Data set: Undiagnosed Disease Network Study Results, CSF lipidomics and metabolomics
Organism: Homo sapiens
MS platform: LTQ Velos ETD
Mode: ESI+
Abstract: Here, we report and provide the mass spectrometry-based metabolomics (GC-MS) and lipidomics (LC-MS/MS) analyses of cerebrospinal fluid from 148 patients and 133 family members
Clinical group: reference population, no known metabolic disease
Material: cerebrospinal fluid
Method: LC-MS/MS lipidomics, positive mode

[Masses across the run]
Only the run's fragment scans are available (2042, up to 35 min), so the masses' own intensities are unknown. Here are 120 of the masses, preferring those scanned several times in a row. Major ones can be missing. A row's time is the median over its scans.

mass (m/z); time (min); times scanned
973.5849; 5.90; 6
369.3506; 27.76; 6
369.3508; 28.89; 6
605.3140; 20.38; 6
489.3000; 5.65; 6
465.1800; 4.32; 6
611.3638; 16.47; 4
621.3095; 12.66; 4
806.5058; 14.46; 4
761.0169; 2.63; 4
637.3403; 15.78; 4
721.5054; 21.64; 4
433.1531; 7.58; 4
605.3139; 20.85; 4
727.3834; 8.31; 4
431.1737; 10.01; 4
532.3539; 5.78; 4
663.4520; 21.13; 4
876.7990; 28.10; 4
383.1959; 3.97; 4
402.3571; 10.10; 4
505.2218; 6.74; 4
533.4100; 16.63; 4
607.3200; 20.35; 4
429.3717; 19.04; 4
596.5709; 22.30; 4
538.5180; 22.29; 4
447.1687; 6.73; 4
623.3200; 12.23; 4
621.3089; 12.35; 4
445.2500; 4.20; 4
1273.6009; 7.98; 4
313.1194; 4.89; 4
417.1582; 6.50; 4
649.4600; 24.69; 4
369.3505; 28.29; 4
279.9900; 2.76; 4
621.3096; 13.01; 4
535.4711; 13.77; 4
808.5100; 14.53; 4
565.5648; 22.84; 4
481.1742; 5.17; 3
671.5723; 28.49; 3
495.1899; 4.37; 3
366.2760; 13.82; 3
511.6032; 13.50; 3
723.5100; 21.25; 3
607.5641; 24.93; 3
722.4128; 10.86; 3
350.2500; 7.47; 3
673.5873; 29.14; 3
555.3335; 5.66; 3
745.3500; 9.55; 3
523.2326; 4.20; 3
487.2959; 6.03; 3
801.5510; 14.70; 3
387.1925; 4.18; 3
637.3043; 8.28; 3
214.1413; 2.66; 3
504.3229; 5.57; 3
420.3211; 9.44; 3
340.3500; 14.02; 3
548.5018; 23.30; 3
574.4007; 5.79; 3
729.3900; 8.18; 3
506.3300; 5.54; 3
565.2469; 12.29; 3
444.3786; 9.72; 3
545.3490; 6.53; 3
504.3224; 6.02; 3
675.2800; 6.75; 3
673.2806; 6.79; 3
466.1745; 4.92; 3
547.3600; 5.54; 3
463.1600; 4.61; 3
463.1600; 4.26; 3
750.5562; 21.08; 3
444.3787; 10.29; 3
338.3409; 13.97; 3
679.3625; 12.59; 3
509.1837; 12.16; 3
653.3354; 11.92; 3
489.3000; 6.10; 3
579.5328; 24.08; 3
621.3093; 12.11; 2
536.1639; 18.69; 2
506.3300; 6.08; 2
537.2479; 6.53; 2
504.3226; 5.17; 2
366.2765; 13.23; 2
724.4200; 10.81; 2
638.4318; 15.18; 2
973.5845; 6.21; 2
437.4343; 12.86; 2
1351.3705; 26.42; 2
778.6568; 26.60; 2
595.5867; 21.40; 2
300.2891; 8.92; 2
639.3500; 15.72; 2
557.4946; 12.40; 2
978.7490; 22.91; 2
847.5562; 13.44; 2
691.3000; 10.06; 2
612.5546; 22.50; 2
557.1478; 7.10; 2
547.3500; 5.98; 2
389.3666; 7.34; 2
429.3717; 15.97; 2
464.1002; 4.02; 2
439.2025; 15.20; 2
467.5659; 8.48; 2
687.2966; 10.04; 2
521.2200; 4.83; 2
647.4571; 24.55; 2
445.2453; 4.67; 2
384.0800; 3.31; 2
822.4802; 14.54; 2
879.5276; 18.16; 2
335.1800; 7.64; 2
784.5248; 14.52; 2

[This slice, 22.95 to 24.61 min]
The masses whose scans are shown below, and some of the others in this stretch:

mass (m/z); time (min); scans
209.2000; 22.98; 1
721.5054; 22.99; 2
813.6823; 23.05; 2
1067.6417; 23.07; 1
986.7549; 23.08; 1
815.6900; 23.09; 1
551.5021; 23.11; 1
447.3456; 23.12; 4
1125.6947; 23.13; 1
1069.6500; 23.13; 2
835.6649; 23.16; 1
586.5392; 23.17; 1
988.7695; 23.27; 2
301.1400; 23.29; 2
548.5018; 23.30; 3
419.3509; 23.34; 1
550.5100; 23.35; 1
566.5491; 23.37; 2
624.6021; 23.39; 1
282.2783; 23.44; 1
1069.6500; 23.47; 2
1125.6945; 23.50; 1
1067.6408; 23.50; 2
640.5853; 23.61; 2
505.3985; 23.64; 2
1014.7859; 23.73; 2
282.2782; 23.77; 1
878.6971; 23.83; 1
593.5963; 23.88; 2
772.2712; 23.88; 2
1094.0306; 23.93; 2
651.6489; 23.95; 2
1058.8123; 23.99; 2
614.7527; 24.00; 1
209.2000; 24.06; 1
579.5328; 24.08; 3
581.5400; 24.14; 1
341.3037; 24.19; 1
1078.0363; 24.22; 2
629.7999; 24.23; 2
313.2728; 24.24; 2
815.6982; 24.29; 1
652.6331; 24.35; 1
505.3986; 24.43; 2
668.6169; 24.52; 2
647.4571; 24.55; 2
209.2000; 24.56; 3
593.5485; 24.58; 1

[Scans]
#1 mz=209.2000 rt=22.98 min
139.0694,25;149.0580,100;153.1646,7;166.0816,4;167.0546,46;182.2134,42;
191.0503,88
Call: Tentative composition C13H25N2+. This scan alone may not settle the call. Much of the strong signal is not assigned to this ion.

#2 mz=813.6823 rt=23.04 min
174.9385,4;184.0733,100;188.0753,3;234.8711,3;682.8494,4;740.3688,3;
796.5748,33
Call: SM 42:2;O2, C47H93N2O6P, [M+H]+; sphingomyelin by its class-specific fragments. Only the total of carbons and double bonds is known.
Assigned peaks:
184.0733 = C5H15NO4P+

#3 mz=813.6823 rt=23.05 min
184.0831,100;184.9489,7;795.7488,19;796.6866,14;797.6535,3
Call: Lipid SM 42:2;O2 (C47H93N2O6P, [M+H]+); chains and positions are not fixed. This scan alone may not settle the call.
Assigned peaks:
184.0831 = C8H12N2O3+•

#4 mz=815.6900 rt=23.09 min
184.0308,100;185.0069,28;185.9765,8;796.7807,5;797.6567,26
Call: Probably SM 42:2;O2, C47H93N2O6P, as [M+H]+. The selected precursor is its M+2 isotope peak.

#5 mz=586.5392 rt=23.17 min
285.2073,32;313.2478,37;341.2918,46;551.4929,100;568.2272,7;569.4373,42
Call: Tentative composition C35H72NO5+. This scan alone may not settle the call.

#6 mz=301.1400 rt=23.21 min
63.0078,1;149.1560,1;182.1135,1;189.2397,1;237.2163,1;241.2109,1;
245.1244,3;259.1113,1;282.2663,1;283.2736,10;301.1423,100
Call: The ion is C16H22NaO4+. This ion alone may not settle the call.

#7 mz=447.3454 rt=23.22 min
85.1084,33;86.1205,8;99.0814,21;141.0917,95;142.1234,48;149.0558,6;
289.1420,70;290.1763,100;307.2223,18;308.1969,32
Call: Tentative composition C28H47O4+. Much of the strong signal is not assigned to this ion.

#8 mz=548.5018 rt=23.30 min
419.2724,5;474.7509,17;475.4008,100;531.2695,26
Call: The ion is C35H66NO3+. This scan alone may not settle the call.

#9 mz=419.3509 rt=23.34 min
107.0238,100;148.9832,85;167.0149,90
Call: Tentative composition C27H47O3+. This scan alone may not settle the call. Much of the strong signal is not assigned to this ion.

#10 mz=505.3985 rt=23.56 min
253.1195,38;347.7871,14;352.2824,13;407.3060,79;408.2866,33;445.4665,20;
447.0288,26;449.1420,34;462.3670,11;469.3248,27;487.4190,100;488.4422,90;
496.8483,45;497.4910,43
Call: Tentative composition C30H53N2O4+. This scan alone may not settle the call.

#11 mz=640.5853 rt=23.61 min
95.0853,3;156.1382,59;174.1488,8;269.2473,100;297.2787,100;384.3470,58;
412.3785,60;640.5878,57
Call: Tentative composition C39H78NO5+.
Assigned peaks:
156.1382 = C9H18NO+
174.1488 = C9H20NO2+
269.2473 = C17H33O2+
297.2787 = C19H37O2+
384.3470 = C23H46NO3+
412.3785 = C25H50NO3+
640.5878 = precursor

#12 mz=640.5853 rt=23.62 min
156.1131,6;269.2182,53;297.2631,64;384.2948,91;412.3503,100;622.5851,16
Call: Tentative composition C39H78NO5+. Much of the strong signal is not assigned to this ion.

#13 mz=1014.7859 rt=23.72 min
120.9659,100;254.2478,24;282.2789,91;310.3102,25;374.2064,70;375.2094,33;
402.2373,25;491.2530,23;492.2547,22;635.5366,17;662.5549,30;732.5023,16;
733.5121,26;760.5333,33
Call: No confident formula. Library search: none.

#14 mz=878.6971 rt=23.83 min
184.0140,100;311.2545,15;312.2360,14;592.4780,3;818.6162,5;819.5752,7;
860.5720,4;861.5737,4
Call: Tentative composition C52H97NO7P+. This scan alone may not settle the call.

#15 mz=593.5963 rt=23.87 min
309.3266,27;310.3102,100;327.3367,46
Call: [M+H]+ of C38H76N2O2; probably CCCCCCCCCCCCCCCCCC(=O)NCCNC(=O)CCCCCCCCCCCCCCCCC or a near isomer.
Assigned peaks:
309.3266 = C20H41N2+
310.3102 = C20H40NO+
327.3367 = C20H43N2O+

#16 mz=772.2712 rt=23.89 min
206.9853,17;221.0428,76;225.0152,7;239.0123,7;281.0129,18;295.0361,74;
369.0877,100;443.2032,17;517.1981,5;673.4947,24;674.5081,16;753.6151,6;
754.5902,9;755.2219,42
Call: Likely siloxane background ion. This scan alone may not settle the call.

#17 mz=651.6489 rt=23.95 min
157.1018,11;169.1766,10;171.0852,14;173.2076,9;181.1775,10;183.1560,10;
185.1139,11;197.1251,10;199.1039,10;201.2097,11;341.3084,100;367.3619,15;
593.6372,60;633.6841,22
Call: By mass alone: 157.1018 C12H13+. No confident formula. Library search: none.

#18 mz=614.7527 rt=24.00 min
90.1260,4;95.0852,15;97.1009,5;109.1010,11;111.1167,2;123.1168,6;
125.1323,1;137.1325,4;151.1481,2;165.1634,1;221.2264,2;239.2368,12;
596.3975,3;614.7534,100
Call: By mass alone: 165.1634 C12H21+, 151.1481 C11H19+, 137.1325 C10H17+, 125.1323 C9H17+, 123.1168 C9H15+, 111.1167 C8H15+, 109.1010 C8H13+, 97.1009 C7H13+, 95.0852 C7H11+. No confident formula. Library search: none.

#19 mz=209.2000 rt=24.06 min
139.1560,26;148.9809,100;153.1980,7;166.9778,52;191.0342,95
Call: Tentative composition C13H25N2+. This scan alone may not settle the call. Much of the strong signal is not assigned to this ion.

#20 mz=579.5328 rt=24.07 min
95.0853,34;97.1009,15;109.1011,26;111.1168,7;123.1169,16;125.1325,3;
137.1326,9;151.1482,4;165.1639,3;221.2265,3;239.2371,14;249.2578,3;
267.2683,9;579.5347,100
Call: Tentative composition C37H71O4+.
Assigned peaks:
95.0853 = C7H11+
97.1009 = C7H13+
109.1011 = C8H13+
111.1168 = C8H15+
123.1169 = C9H15+
125.1325 = C9H17+
137.1326 = C10H17+
151.1482 = C11H19+
165.1639 = C12H21+
221.2265 = C16H29+
239.2371 = C16H31O+
249.2578 = C18H33+
267.2683 = C18H35O+
579.5347 = precursor

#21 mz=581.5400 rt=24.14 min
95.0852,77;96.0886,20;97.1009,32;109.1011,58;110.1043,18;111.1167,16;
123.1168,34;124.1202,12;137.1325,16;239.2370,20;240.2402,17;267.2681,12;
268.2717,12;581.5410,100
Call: Tentative composition C37H71O4+.

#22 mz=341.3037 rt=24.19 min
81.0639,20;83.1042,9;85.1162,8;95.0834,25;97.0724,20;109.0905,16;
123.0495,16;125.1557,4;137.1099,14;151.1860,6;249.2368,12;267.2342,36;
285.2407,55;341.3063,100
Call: Tentative composition C21H41O3+.

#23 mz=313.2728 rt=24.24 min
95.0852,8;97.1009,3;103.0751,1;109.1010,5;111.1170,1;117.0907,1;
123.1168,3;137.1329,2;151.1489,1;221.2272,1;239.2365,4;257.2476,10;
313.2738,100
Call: The ion is C19H37O3+.
Assigned peaks:
95.0852 = C7H11+
97.1009 = C7H13+
103.0751 = C5H11O2+
109.1010 = C8H13+
111.1170 = C8H15+
117.0907 = C6H13O2+
123.1168 = C9H15+
137.1329 = C10H17+
151.1489 = C11H19+
221.2272 = C16H29+
239.2365 = C16H31O+
257.2476 = C16H33O2+
313.2738 = precursor

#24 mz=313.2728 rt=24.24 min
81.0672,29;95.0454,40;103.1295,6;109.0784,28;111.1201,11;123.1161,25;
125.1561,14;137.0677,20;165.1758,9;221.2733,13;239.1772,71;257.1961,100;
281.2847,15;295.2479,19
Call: Tentative composition C19H37O3+. Much of the strong signal is not assigned to this ion.

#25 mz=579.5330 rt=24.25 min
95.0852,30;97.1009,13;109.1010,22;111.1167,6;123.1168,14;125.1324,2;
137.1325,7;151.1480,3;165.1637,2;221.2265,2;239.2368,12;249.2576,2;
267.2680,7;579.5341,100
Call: The ion is C37H71O4+.
Assigned peaks:
95.0852 = C7H11+
97.1009 = C7H13+
109.1010 = C8H13+
111.1167 = C8H15+
123.1168 = C9H15+
125.1324 = C9H17+
137.1325 = C10H17+
151.1480 = C11H19+
165.1637 = C12H21+
221.2265 = C16H29+
239.2368 = C16H31O+
249.2576 = C18H33+
267.2680 = C18H35O+
579.5341 = precursor

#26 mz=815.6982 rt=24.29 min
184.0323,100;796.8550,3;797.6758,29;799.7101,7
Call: Tentative composition C47H96N2O6P+.

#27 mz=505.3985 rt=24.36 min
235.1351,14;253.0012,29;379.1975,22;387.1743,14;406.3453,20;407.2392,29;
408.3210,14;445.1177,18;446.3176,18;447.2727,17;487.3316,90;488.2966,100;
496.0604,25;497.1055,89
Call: Tentative composition C30H53N2O4+. This scan alone may not settle the call. Much of the strong signal is not assigned to this ion.

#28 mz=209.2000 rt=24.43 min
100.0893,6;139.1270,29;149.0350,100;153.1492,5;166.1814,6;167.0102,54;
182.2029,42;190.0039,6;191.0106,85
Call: Tentative composition C13H25N2+. This scan alone may not settle the call. Much of the strong signal is not assigned to this ion.

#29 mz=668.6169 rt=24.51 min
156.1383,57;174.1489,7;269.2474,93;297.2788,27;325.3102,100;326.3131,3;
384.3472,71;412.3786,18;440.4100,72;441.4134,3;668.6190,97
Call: C41H82NO5+; most likely C41H81NO5 as [M+H]+. No structure assigned. Class: Fatty Acyls.
Assigned peaks:
156.1383 = C9H18NO+
174.1489 = C9H20NO2+
269.2474 = C17H33O2+
297.2788 = C19H37O2+
325.3102 = C21H41O2+
384.3472 = C23H46NO3+
412.3786 = C25H50NO3+
440.4100 = C27H54NO3+
668.6190 = precursor

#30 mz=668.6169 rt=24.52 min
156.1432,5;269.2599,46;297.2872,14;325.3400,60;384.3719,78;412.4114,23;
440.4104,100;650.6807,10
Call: Tentative composition C41H82NO5+.

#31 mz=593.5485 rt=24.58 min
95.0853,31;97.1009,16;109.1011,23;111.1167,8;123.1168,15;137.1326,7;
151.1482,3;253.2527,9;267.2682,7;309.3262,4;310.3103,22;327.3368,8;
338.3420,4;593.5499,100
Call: Tentative composition C38H73O4+.
Assigned peaks:
95.0853 = C7H11+
97.1009 = C7H13+
109.1011 = C8H13+
111.1167 = C8H15+
123.1168 = C9H15+
137.1326 = C10H17+
151.1482 = C11H19+
253.2527 = C17H33O+
267.2682 = C18H35O+
593.5499 = precursor

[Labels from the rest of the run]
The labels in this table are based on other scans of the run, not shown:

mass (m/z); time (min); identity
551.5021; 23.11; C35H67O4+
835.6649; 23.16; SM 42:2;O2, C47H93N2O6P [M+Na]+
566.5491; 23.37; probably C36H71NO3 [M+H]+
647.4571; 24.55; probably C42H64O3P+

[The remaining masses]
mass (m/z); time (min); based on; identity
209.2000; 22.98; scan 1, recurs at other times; tentatively C13H25N2+ (the spectrum may be mixed) (perhaps background, or a peak's tail)
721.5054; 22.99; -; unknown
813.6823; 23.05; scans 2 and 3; SM 42:2;O2, C47H93N2O6P [M+H]+
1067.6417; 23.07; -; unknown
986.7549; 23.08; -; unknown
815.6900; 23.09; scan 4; perhaps an isotope peak of C47H94N2O6P+
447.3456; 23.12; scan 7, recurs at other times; tentatively C28H47O4+ (the spectrum may be mixed) (perhaps background, or a peak's tail)
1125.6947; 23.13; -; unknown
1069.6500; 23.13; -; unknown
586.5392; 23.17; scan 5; tentatively C35H72NO5+
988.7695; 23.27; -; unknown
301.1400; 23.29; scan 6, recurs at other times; probably C16H22NaO4+ (perhaps background, or a peak's tail)
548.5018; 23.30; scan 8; probably C35H66NO3+
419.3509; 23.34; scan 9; tentatively C27H47O3+ (the spectrum may be mixed)
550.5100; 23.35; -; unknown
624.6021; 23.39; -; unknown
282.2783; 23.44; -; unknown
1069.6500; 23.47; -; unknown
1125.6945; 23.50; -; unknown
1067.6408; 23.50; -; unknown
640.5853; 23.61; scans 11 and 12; tentatively C39H78NO5+
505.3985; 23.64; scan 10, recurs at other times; tentatively C30H53N2O4+ (perhaps background, or a peak's tail)
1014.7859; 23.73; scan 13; unknown
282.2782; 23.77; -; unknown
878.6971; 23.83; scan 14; tentatively C52H97NO7P+
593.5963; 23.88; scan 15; likely CCCCCCCCCCCCCCCCCC(=O)NCCNC(=O)CCCCCCCCCCCCCCCCC or an isomer, C38H76N2O2 [M+H]+, usually a lab contaminant
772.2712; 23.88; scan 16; probably a siloxane background ion
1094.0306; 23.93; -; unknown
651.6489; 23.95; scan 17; unknown
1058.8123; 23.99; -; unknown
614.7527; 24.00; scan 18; unknown
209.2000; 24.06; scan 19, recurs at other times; tentatively C13H25N2+ (the spectrum may be mixed) (perhaps background, or a peak's tail)
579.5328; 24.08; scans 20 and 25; tentatively C37H71O4+
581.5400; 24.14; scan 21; perhaps an isotope peak of C37H71O4+
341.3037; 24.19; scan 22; tentatively C21H41O3+
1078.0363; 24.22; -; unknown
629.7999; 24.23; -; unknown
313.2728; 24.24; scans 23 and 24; C19H37O3+
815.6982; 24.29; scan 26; tentatively C47H96N2O6P+
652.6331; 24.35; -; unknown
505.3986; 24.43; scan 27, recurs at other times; tentatively C30H53N2O4+ (the spectrum may be mixed) (perhaps background, or a peak's tail)
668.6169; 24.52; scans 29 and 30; probably C41H81NO5 [M+H]+
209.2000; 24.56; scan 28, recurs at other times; tentatively C13H25N2+ (the spectrum may be mixed) (perhaps background, or a peak's tail)
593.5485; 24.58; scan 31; tentatively C38H73O4+